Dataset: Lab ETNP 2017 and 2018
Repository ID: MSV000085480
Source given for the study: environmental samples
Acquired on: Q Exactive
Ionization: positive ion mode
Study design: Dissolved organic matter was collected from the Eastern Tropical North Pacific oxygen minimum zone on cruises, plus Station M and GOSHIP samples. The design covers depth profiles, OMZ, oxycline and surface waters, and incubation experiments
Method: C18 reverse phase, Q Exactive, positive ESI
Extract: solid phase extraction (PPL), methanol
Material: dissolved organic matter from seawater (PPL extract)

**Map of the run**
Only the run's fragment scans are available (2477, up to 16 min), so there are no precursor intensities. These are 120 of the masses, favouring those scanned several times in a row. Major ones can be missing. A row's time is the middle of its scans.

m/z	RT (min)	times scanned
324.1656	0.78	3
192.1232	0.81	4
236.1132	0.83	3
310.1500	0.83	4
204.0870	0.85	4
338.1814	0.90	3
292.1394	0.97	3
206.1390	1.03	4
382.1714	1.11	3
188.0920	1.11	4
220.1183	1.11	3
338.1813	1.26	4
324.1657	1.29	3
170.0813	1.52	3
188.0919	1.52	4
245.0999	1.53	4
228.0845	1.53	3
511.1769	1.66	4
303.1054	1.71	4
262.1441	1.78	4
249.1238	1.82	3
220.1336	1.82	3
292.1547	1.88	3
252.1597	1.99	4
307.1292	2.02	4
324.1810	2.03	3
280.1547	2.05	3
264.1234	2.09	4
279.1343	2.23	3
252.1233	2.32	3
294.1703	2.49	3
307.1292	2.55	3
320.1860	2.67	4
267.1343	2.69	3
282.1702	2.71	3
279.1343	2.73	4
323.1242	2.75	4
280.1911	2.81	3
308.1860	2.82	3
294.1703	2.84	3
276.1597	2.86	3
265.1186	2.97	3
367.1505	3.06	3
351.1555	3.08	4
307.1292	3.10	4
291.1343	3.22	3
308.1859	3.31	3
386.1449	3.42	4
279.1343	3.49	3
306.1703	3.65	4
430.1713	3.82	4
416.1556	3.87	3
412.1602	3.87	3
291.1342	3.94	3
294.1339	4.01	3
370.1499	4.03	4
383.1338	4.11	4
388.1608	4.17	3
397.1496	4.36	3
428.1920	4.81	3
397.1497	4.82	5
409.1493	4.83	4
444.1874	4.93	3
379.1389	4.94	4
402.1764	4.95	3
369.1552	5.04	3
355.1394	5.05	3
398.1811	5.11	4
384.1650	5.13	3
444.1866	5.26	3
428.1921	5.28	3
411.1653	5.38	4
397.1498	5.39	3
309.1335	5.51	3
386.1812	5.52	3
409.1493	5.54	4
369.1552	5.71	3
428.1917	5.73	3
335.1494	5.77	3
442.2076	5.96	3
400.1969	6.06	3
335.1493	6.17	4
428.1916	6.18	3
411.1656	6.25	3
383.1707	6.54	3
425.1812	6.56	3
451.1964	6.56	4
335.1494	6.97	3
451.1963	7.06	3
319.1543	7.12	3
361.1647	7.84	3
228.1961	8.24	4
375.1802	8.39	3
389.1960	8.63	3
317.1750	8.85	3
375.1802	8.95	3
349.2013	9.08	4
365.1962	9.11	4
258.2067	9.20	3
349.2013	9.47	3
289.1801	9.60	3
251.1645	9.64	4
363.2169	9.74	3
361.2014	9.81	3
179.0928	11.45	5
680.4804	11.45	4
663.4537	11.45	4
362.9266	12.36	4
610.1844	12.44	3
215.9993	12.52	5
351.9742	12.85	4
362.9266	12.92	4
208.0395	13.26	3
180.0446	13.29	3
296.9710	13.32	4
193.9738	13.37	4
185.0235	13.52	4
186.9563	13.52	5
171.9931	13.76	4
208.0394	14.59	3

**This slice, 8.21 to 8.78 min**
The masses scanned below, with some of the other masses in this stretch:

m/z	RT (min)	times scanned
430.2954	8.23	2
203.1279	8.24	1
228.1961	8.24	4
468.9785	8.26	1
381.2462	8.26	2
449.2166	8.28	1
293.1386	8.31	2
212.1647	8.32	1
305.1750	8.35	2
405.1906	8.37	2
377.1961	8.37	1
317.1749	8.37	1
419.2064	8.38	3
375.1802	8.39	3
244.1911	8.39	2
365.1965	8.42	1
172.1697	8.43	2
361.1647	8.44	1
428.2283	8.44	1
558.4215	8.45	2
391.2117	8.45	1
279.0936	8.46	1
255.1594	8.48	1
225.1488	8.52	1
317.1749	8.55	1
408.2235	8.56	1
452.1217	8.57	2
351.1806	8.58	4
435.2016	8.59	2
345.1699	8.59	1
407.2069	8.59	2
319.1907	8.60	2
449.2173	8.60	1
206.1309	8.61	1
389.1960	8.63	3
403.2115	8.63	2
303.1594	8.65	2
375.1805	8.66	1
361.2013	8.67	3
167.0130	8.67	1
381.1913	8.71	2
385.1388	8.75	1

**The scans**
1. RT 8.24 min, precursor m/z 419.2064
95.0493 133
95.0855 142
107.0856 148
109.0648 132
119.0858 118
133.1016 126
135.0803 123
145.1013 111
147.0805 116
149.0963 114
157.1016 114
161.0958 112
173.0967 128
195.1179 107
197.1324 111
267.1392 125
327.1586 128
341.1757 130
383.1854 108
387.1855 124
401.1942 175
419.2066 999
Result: Best ion formula, uncertain: C23H31O7+.
Assigned peaks: 419.2066: precursor | 383.1854: C23H27O5+ (loss of 2 H2O) | 341.1757: C21H25O4+ (loss of C2H6O3) | 327.1586: C20H23O4+ (loss of C3H8O3) | 267.1392: C18H19O2+ | 197.1324: C15H17+ | 195.1179: C15H15+ | 173.0967: C12H13O+ | 161.0958: C11H13O+ | 157.1016: C12H13+ | 149.0963: C10H13O+ | 147.0805: C10H11O+ | 145.1013: C11H13+ | 135.0803: C9H11O+ | 133.1016: C10H13+ | 119.0858: C9H11+ | 109.0648: C7H9O+ | 107.0856: C8H11+ | 95.0855: C7H11+ | 95.0493: C6H7O+

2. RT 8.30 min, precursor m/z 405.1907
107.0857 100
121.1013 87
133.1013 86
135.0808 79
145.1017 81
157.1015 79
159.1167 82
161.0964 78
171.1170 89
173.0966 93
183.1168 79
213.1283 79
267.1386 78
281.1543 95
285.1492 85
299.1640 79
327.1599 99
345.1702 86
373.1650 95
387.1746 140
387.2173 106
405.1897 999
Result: Ion C22H29O7+, likely [M+H]+ of C22H28O7; structure open.
Assigned peaks: 405.1897: precursor | 373.1650: C21H25O6+ (loss of CH4O) | 345.1702: C20H25O5+ (loss of C2H4O2) | 327.1599: C20H23O4+ (loss of C2H6O3) | 299.1640: C19H23O3+ | 285.1492: C18H21O3+ | 281.1543: C19H21O2+ | 267.1386: C18H19O2+ | 213.1283: C15H17O+ | 183.1168: C14H15+ | 173.0966: C12H13O+ | 171.1170: C13H15+ | 161.0964: C11H13O+ | 159.1167: C12H15+ | 157.1015: C12H13+ | 145.1017: C11H13+ | 135.0808: C9H11O+ | 133.1013: C10H13+ | 121.1013: C9H13+ | 107.0857: C8H11+
Possible structures for C22H28O7 [M+H]+ (probability): COC(=O)C1CC(OC)C(=O)C2C1(C)CCC1C(=O)OC(c3ccoc3)CC12C (0.06) | CC(=O)OC1CC2(CO2)C2(CCC3(C=COC3)O2)C23CCCC(C)(C(=O)OC2)C13 (0.05) | not listed (0.89)

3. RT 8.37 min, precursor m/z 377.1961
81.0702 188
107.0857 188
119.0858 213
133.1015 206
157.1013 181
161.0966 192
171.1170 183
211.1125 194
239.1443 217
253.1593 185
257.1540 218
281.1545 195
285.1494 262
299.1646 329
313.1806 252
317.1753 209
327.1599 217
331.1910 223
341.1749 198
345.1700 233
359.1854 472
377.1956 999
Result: Ion C21H29O6+, likely [M+H]+ of C21H28O6; structure open. Likely class: Prenol lipids.
Assigned peaks: 377.1956: precursor | 359.1854: C21H27O5+ (loss of H2O) | 345.1700: C20H25O5+ (loss of CH4O) | 341.1749: C21H25O4+ (loss of 2 H2O) | 331.1910: C20H27O4+ (loss of CH2O2) | 327.1599: C20H23O4+ | 317.1753: C19H25O4+ (loss of C2H4O2) | 313.1806: C20H25O3+ (loss of CH2O2 + H2O) | 299.1646: C19H23O3+ (loss of C2H6O3) | 285.1494: C18H21O3+ (loss of C3H8O3) | 281.1545: C19H21O2+ | 257.1540: C17H21O2+ | 253.1593: C18H21O+ | 239.1443: C17H19O+ | 211.1125: C15H15O+ | 171.1170: C13H15+ | 161.0966: C11H13O+ | 157.1013: C12H13+ | 133.1015: C10H13+ | 119.0858: C9H11+ | 107.0857: C8H11+ | 81.0702: C6H9+

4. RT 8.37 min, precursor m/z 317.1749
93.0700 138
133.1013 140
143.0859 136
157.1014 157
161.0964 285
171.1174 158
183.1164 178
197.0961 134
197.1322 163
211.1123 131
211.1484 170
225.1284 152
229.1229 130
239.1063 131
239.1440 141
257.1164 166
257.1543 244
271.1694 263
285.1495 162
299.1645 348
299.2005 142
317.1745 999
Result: Composition C19H25O4+; not identified further.
Assigned peaks: 317.1745: precursor | 299.1645: C19H23O3+ (loss of H2O) | 285.1495: C18H21O3+ (loss of CH4O) | 271.1694: C18H23O2+ (loss of CH2O2) | 257.1543: C17H21O2+ (loss of C2H4O2) | 239.1440: C17H19O+ (loss of C2H6O3) | 239.1063: C16H15O2+ | 229.1229: C15H17O2+ (loss of C4H8O2) | 225.1284: C16H17O+ (loss of C3H8O3) | 211.1484: C16H19+ | 211.1123: C15H15O+ | 197.1322: C15H17+ | 197.0961: C14H13O+ | 183.1164: C14H15+ | 171.1174: C13H15+ | 161.0964: C11H13O+ | 157.1014: C12H13+ | 143.0859: C11H11+ | 133.1013: C10H13+ | 93.0700: C7H9+

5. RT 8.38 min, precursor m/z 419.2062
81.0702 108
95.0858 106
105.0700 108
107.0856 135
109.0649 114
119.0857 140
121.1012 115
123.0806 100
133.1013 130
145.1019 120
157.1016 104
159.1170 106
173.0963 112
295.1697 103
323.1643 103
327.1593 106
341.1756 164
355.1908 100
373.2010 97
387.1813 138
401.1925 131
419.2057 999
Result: Composition C23H31O7+; not identified further.
Assigned peaks: 419.2057: precursor | 387.1813: C22H27O6+ (loss of CH4O) | 373.2010: C22H29O5+ (loss of CH2O2) | 355.1908: C22H27O4+ (loss of CH2O2 + H2O) | 341.1756: C21H25O4+ (loss of C2H6O3) | 327.1593: C20H23O4+ (loss of C3H8O3) | 323.1643: C21H23O3+ | 295.1697: C20H23O2+ | 173.0963: C12H13O+ | 159.1170: C12H15+ | 157.1016: C12H13+ | 145.1019: C11H13+ | 133.1013: C10H13+ | 123.0806: C8H11O+ | 121.1012: C9H13+ | 119.0857: C9H11+ | 109.0649: C7H9O+ | 107.0856: C8H11+ | 105.0700: C8H9+ | 95.0858: C7H11+ | 81.0702: C6H9+

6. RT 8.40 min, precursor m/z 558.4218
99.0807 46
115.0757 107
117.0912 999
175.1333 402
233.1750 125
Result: Tentatively PPG (9), CC(O)COC(C)COC(C)COC(C)COC(C)COC(C)COC(C)COC(C)COC(C)CO (C27H56O10, [M+NH4]+). Likely class: Organooxygen compounds.
Assigned peaks: 233.1750: C12H25O4+ | 175.1333: C9H19O3+ | 117.0912: C6H13O2+ | 115.0757: C6H11O2+ | 99.0807: C6H11O+
Possible structures for C27H56O10 [M+NH4]+ (probability): PPG (9), CC(O)COC(C)COC(C)COC(C)COC(C)COC(C)COC(C)COC(C)COC(C)CO (0.65) | not listed (0.35)

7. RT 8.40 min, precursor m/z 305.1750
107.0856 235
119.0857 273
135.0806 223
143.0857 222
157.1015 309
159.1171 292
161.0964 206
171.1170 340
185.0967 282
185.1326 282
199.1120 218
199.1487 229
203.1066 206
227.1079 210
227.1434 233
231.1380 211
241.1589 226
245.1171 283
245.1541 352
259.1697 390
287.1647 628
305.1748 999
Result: Composition C18H25O4+; not identified further.
Assigned peaks: 305.1748: precursor | 287.1647: C18H23O3+ (loss of H2O) | 259.1697: C17H23O2+ (loss of CH2O2) | 245.1541: C16H21O2+ (loss of C2H4O2) | 245.1171: C15H17O3+ (loss of C3H8O) | 241.1589: C17H21O+ (loss of CH2O2 + H2O) | 231.1380: C15H19O2+ (loss of C3H6O2) | 227.1434: C16H19O+ (loss of C2H6O3) | 227.1079: C15H15O2+ | 203.1066: C13H15O2+ | 199.1487: C15H19+ | 199.1120: C14H15O+ | 185.1326: C14H17+ | 185.0967: C13H13O+ | 171.1170: C13H15+ | 161.0964: C11H13O+ | 159.1171: C12H15+ | 157.1015: C12H13+ | 143.0857: C11H11+ | 135.0806: C9H11O+ | 119.0857: C9H11+ | 107.0856: C8H11+

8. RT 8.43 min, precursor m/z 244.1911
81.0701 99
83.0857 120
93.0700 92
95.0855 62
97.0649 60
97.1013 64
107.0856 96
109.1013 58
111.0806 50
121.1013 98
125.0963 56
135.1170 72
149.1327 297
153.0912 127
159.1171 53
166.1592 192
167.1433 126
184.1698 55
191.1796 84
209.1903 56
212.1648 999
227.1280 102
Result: Ion C13H26NO3+, likely [M+H]+ of C13H25NO3; structure open. Likely class: Fatty Acyls.
Assigned peaks: 212.1648: C12H22NO2+ (loss of CH4O) | 184.1698: C11H22NO+ (loss of C2H4O2) | 167.1433: C11H19O+ (loss of C2H7NO2) | 166.1592: C11H20N+ (loss of C2H6O3) | 159.1171: C12H15+ | 149.1327: C11H17+ | 135.1170: C10H15+ | 125.0963: C8H13O+ | 121.1013: C9H13+ | 111.0806: C7H11O+ | 109.1013: C8H13+ | 107.0856: C8H11+ | 97.1013: C7H13+ | 97.0649: C6H9O+ | 95.0855: C7H11+ | 93.0700: C7H9+ | 83.0857: C6H11+ | 81.0701: C6H9+

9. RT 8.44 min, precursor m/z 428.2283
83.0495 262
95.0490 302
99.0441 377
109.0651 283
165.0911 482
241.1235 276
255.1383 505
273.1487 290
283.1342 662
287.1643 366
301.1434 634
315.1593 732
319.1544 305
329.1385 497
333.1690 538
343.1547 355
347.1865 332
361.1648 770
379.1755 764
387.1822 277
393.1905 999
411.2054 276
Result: Ion C21H34NO8+, likely [M+NH4]+ of C21H30O8; structure open.
Assigned peaks: 393.1905: C21H29O7+ (loss of H2O + NH3) | 379.1755: C20H27O7+ | 361.1648: C20H25O6+ | 347.1865: C20H27O5+ | 343.1547: C20H23O5+ | 329.1385: C19H21O5+ | 319.1544: C18H23O5+ | 315.1593: C19H23O4+ | 301.1434: C18H21O4+ | 287.1643: C18H23O3+ | 283.1342: C18H19O3+ | 165.0911: C10H13O2+ | 109.0651: C7H9O+ | 99.0441: C5H7O2+ | 95.0490: C6H7O+ | 83.0495: C5H7O+

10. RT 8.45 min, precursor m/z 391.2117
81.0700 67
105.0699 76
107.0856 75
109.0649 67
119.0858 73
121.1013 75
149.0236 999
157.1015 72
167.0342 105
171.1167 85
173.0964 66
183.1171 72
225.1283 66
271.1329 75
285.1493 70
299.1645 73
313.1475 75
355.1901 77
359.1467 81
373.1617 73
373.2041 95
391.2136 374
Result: Composition C22H31O6+; not identified further.
Assigned peaks: 391.2136: precursor | 355.1901: C22H27O4+ (loss of 2 H2O) | 299.1645: C19H23O3+ (loss of C3H8O3) | 285.1493: C18H21O3+ | 271.1329: C17H19O3+ | 225.1283: C16H17O+ | 183.1171: C14H15+ | 173.0964: C12H13O+ | 171.1167: C13H15+ | 167.0342: C8H7O4+ | 157.1015: C12H13+ | 149.0236: C8H5O3+ | 121.1013: C9H13+ | 119.0858: C9H11+ | 109.0649: C7H9O+ | 107.0856: C8H11+ | 105.0699: C8H9+ | 81.0700: C6H9+

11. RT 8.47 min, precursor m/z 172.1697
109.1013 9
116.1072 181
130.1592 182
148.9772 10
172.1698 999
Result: Ion C10H22NO+, likely [M+H]+ of C10H21NO; structure open. Likely class: Carboxylic acids and derivatives.
Assigned peaks: 172.1698: precursor | 130.1592: C8H20N+ (loss of C2H2O) | 116.1072: C6H14NO+ (loss of C4H8) | 109.1013: C8H13+
Possible structures for C10H21NO [M+H]+ (probability): N,N-Dibutylacetamide, CCCCN(CCCC)C(C)=O (0.17) | not listed (0.83)

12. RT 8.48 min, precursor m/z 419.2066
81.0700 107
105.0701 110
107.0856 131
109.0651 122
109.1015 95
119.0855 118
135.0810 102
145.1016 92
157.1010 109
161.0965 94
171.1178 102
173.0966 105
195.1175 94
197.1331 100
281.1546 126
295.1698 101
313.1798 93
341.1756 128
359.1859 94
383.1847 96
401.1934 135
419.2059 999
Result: Composition C23H31O7+; not identified further.
Assigned peaks: 419.2059: precursor | 359.1859: C21H27O5+ (loss of C2H4O2) | 341.1756: C21H25O4+ (loss of C2H6O3) | 313.1798: C20H25O3+ | 295.1698: C20H23O2+ | 281.1546: C19H21O2+ | 197.1331: C15H17+ | 195.1175: C15H15+ | 173.0966: C12H13O+ | 171.1178: C13H15+ | 161.0965: C11H13O+ | 157.1010: C12H13+ | 145.1016: C11H13+ | 135.0810: C9H11O+ | 119.0855: C9H11+ | 109.1015: C8H13+ | 109.0651: C7H9O+ | 107.0856: C8H11+ | 105.0701: C8H9+ | 81.0700: C6H9+

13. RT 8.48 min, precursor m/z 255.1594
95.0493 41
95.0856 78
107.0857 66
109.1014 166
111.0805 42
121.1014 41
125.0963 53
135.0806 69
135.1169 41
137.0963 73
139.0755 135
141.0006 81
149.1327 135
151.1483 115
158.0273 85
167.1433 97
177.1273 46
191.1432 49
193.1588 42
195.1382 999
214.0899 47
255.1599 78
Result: Composition C14H23O4+; not identified further.
Assigned peaks: 255.1599: precursor | 195.1382: C12H19O2+ (loss of C2H4O2) | 193.1588: C13H21O+ (loss of CH2O3) | 191.1432: C13H19O+ (loss of CH2O2 + H2O) | 177.1273: C12H17O+ (loss of C2H6O3) | 167.1433: C11H19O+ (loss of C3H4O3) | 151.1483: C11H19+ | 149.1327: C11H17+ | 139.0755: C8H11O2+ | 137.0963: C9H13O+ | 135.1169: C10H15+ | 135.0806: C9H11O+ | 125.0963: C8H13O+ | 121.1014: C9H13+ | 111.0805: C7H11O+ | 109.1014: C8H13+ | 107.0857: C8H11+ | 95.0856: C7H11+ | 95.0493: C6H7O+

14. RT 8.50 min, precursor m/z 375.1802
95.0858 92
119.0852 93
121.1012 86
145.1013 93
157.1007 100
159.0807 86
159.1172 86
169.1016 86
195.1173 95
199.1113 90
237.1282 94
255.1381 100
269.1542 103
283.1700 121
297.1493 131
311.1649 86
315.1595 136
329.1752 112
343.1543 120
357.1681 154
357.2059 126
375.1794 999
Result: Composition C21H27O6+; not identified further.
Assigned peaks: 375.1794: precursor | 343.1543: C20H23O5+ (loss of CH4O) | 329.1752: C20H25O4+ (loss of CH2O2) | 315.1595: C19H23O4+ (loss of C2H4O2) | 311.1649: C20H23O3+ (loss of CH2O2 + H2O) | 297.1493: C19H21O3+ (loss of C2H6O3) | 283.1700: C19H23O2+ (loss of C2H4O4) | 269.1542: C18H21O2+ | 255.1381: C17H19O2+ | 237.1282: C17H17O+ | 199.1113: C14H15O+ | 195.1173: C15H15+ | 169.1016: C13H13+ | 159.1172: C12H15+ | 159.0807: C11H11O+ | 157.1007: C12H13+ | 145.1013: C11H13+ | 121.1012: C9H13+ | 119.0852: C9H11+ | 95.0858: C7H11+

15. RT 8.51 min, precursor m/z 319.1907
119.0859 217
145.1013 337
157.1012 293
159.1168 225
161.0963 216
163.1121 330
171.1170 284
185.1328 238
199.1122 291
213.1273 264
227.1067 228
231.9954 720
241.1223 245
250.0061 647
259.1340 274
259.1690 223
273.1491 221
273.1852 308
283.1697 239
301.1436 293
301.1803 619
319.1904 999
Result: Composition C19H27O4+; not identified further.
Assigned peaks: 319.1904: precursor | 301.1803: C19H25O3+ (loss of H2O) | 283.1697: C19H23O2+ (loss of 2 H2O) | 273.1852: C18H25O2+ (loss of CH2O2) | 273.1491: C17H21O3+ (loss of C2H6O) | 259.1690: C17H23O2+ (loss of C2H4O2) | 259.1340: C16H19O3+ (loss of C3H8O) | 241.1223: C16H17O2+ | 213.1273: C15H17O+ | 199.1122: C14H15O+ | 185.1328: C14H17+ | 171.1170: C13H15+ | 163.1121: C11H15O+ | 161.0963: C11H13O+ | 159.1168: C12H15+ | 157.1012: C12H13+ | 145.1013: C11H13+ | 119.0859: C9H11+

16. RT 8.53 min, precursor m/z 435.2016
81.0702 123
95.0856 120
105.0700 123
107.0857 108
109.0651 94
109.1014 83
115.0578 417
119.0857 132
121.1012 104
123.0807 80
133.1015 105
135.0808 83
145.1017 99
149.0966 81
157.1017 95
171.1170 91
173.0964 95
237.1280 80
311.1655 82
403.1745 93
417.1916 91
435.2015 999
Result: Composition C23H31O8+; not identified further.
Assigned peaks: 435.2015: precursor | 417.1916: C23H29O7+ (loss of H2O) | 311.1655: C20H23O3+ | 237.1280: C17H17O+ | 173.0964: C12H13O+ | 171.1170: C13H15+ | 157.1017: C12H13+ | 149.0966: C10H13O+ | 145.1017: C11H13+ | 135.0808: C9H11O+ | 133.1015: C10H13+ | 123.0807: C8H11O+ | 121.1012: C9H13+ | 119.0857: C9H11+ | 109.1014: C8H13+ | 109.0651: C7H9O+ | 107.0857: C8H11+ | 105.0700: C8H9+ | 95.0856: C7H11+ | 81.0702: C6H9+

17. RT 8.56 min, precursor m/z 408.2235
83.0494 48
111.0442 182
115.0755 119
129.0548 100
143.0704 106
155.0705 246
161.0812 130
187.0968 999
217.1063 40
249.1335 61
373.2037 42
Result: Ion C18H34NO9+, likely [M+NH4]+ of C18H30O9; structure open. Likely class: Carboxylic acids and derivatives.
Assigned peaks: 249.1335: C11H21O6+ | 187.0968: C9H15O4+ | 161.0812: C7H13O4+ | 155.0705: C8H11O3+ | 143.0704: C7H11O3+ | 129.0548: C6H9O3+ | 115.0755: C6H11O2+ | 111.0442: C6H7O2+ | 83.0494: C5H7O+
Possible structures for C18H30O9 [M+NH4]+ (probability): COC(=O)CCCCC(=O)OCCOCCOC(=O)CCCCC(=O)OC (in silico) (0.16) | CCCC(C(=O)OC)C(=O)OCCOCCOC(=O)C(CCC)C(=O)OC (0.05) | COC(=O)C(C(=O)OCCOCCOC(=O)C(C(=O)OC)C(C)C)C(C)C (0.05) | not listed (0.74)

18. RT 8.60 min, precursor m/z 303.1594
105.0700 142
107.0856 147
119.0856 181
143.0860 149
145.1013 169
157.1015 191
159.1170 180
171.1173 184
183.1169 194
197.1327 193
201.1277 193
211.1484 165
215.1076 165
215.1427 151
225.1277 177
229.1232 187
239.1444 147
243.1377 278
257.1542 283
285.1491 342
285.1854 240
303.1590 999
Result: Composition C18H23O4+; not identified further.
Assigned peaks: 303.1590: precursor | 285.1491: C18H21O3+ (loss of H2O) | 257.1542: C17H21O2+ (loss of CH2O2) | 243.1377: C16H19O2+ (loss of C2H4O2) | 239.1444: C17H19O+ (loss of CH2O2 + H2O) | 229.1232: C15H17O2+ (loss of C3H6O2) | 225.1277: C16H17O+ (loss of C2H6O3) | 215.1427: C15H19O+ (loss of C3H4O3) | 215.1076: C14H15O2+ (loss of C4H8O2) | 211.1484: C16H19+ (loss of C2H4O4) | 201.1277: C14H17O+ | 197.1327: C15H17+ | 183.1169: C14H15+ | 171.1173: C13H15+ | 159.1170: C12H15+ | 157.1015: C12H13+ | 145.1013: C11H13+ | 143.0860: C11H11+ | 119.0856: C9H11+ | 107.0856: C8H11+ | 105.0700: C8H9+

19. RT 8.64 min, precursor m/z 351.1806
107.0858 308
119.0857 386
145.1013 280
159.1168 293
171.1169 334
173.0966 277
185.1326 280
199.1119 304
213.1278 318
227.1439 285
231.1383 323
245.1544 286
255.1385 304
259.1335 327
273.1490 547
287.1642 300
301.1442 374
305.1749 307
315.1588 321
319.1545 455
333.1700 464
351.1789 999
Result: Ion C19H27O6+, likely [M+H]+ of C19H26O6; structure open.
Assigned peaks: 351.1789: precursor | 333.1700: C19H25O5+ (loss of H2O) | 319.1545: C18H23O5+ (loss of CH4O) | 315.1588: C19H23O4+ (loss of 2 H2O) | 305.1749: C18H25O4+ (loss of CH2O2) | 301.1442: C18H21O4+ | 287.1642: C18H23O3+ (loss of CH2O2 + H2O) | 273.1490: C17H21O3+ (loss of C2H6O3) | 259.1335: C16H19O3+ (loss of C3H8O3) | 255.1385: C17H19O2+ | 245.1544: C16H21O2+ | 231.1383: C15H19O2+ | 227.1439: C16H19O+ | 213.1278: C15H17O+ | 199.1119: C14H15O+ | 185.1326: C14H17+ | 173.0966: C12H13O+ | 171.1169: C13H15+ | 159.1168: C12H15+ | 145.1013: C11H13+ | 119.0857: C9H11+ | 107.0858: C8H11+

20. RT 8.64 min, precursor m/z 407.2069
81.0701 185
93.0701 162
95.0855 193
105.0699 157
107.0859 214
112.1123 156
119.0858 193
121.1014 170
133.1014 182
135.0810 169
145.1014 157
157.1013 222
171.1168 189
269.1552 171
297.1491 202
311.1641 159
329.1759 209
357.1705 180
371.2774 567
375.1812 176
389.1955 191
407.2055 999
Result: Ion C22H31O7+, likely [M+H]+ of C22H30O7; structure open.
Assigned peaks: 407.2055: precursor | 389.1955: C22H29O6+ (loss of H2O) | 375.1812: C21H27O6+ (loss of CH4O) | 357.1705: C21H25O5+ | 329.1759: C20H25O4+ (loss of C2H6O3) | 311.1641: C20H23O3+ | 297.1491: C19H21O3+ | 171.1168: C13H15+ | 157.1013: C12H13+ | 145.1014: C11H13+ | 135.0810: C9H11O+ | 133.1014: C10H13+ | 121.1014: C9H13+ | 119.0858: C9H11+ | 107.0859: C8H11+ | 105.0699: C8H9+ | 95.0855: C7H11+ | 93.0701: C7H9+ | 81.0701: C6H9+

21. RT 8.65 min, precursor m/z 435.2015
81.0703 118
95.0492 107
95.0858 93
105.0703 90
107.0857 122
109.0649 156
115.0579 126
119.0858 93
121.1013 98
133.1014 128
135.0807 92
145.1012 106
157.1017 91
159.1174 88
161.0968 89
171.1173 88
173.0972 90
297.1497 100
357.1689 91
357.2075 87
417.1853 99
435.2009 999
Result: Composition C23H31O8+; not identified further.
Assigned peaks: 435.2009: precursor | 357.2075: C22H29O4+ (loss of CH2O4) | 297.1497: C19H21O3+ | 173.0972: C12H13O+ | 171.1173: C13H15+ | 161.0968: C11H13O+ | 159.1174: C12H15+ | 157.1017: C12H13+ | 145.1012: C11H13+ | 135.0807: C9H11O+ | 133.1014: C10H13+ | 121.1013: C9H13+ | 119.0858: C9H11+ | 109.0649: C7H9O+ | 107.0857: C8H11+ | 105.0703: C8H9+ | 95.0858: C7H11+ | 95.0492: C6H7O+ | 81.0703: C6H9+

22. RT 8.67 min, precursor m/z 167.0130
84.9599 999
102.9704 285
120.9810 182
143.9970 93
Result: Reads as inorganic or metal-containing ion.

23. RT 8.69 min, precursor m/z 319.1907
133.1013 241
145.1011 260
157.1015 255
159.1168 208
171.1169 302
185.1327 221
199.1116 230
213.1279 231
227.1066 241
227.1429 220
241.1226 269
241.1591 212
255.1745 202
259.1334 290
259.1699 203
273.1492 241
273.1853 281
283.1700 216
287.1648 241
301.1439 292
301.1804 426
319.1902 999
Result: Composition C19H27O4+; not identified further.
Assigned peaks: 319.1902: precursor | 301.1804: C19H25O3+ (loss of H2O) | 287.1648: C18H23O3+ (loss of CH4O) | 283.1700: C19H23O2+ (loss of 2 H2O) | 273.1853: C18H25O2+ (loss of CH2O2) | 273.1492: C17H21O3+ (loss of C2H6O) | 259.1699: C17H23O2+ (loss of C2H4O2) | 259.1334: C16H19O3+ (loss of C3H8O) | 255.1745: C18H23O+ (loss of CH2O2 + H2O) | 241.1591: C17H21O+ (loss of C2H6O3) | 241.1226: C16H17O2+ | 227.1429: C16H19O+ (loss of C3H8O3) | 213.1279: C15H17O+ | 199.1116: C14H15O+ | 185.1327: C14H17+ | 171.1169: C13H15+ | 159.1168: C12H15+ | 157.1015: C12H13+ | 145.1011: C11H13+ | 133.1013: C10H13+

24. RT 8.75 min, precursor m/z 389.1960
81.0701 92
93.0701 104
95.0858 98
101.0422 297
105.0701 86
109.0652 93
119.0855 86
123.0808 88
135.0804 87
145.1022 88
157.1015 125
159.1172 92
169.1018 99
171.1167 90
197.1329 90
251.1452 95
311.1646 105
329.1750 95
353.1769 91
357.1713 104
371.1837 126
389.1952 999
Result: Elutes with scan 20, and the two masses fit one molecule, C22H30O7, as [M+H]+ there and [M+H-H2O]+ here. So this ion is probably C22H29O6+.
Assigned peaks: 389.1952: precursor | 357.1713: C21H25O5+ (loss of CH4O) | 329.1750: C20H25O4+ (loss of C2H4O2) | 311.1646: C20H23O3+ (loss of C2H6O3) | 197.1329: C15H17+ | 171.1167: C13H15+ | 169.1018: C13H13+ | 159.1172: C12H15+ | 157.1015: C12H13+ | 145.1022: C11H13+ | 135.0804: C9H11O+ | 123.0808: C8H11O+ | 119.0855: C9H11+ | 109.0652: C7H9O+ | 105.0701: C8H9+ | 95.0858: C7H11+ | 93.0701: C7H9+ | 81.0701: C6H9+

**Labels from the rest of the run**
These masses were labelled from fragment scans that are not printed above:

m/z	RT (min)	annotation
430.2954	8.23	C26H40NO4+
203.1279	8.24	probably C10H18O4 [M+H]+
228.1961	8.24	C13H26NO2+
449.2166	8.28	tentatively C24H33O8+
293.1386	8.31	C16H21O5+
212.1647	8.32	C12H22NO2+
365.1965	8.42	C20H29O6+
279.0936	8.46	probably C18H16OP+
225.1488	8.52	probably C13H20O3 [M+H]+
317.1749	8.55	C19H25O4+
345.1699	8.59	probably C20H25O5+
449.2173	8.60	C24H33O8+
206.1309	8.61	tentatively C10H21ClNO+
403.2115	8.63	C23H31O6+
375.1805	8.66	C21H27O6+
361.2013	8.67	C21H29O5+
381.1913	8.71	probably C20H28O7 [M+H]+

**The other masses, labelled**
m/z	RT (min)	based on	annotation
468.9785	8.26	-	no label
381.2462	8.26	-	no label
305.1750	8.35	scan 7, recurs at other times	C18H25O4+ (perhaps background, or a peak's tail)
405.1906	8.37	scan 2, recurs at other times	probably C22H28O7 [M+H]+ (perhaps background, or a peak's tail)
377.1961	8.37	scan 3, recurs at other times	probably C21H28O6 [M+H]+ (perhaps background, or a peak's tail)
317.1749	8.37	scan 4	C19H25O4+
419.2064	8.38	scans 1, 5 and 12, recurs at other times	tentatively C23H31O7+ (perhaps background, or a peak's tail)
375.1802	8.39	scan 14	C21H27O6+
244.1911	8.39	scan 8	probably C13H25NO3 [M+H]+
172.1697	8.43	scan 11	probably C10H21NO [M+H]+
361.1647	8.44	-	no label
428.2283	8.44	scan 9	probably C21H30O8 [M+NH4]+
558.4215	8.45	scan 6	tentatively PPG (9), C27H56O10 [M+NH4]+, usually a lab contaminant
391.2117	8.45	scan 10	C22H31O6+
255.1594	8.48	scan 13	C14H23O4+
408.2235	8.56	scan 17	probably C18H30O9 [M+NH4]+
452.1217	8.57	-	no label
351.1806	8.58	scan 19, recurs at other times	probably C19H26O6 [M+H]+ (perhaps background, or a peak's tail)
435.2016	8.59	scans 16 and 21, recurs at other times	C23H31O8+ (perhaps background, or a peak's tail)
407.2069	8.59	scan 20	probably C22H30O7 [M+H]+
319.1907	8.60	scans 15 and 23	C19H27O4+
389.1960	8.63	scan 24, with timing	probably [M+H-H2O]+ of the molecule that gives 407.2069 (C22H30O7)
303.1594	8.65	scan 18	C18H23O4+
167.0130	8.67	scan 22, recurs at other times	probably an inorganic or metal-containing ion (perhaps background, or a peak's tail)
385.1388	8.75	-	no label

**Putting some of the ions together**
- At 8.59 min, 2 masses probably come from one molecule, C22H30O7: 407.2069 [M+H]+ and 389.1960 [M+H-H2O]+.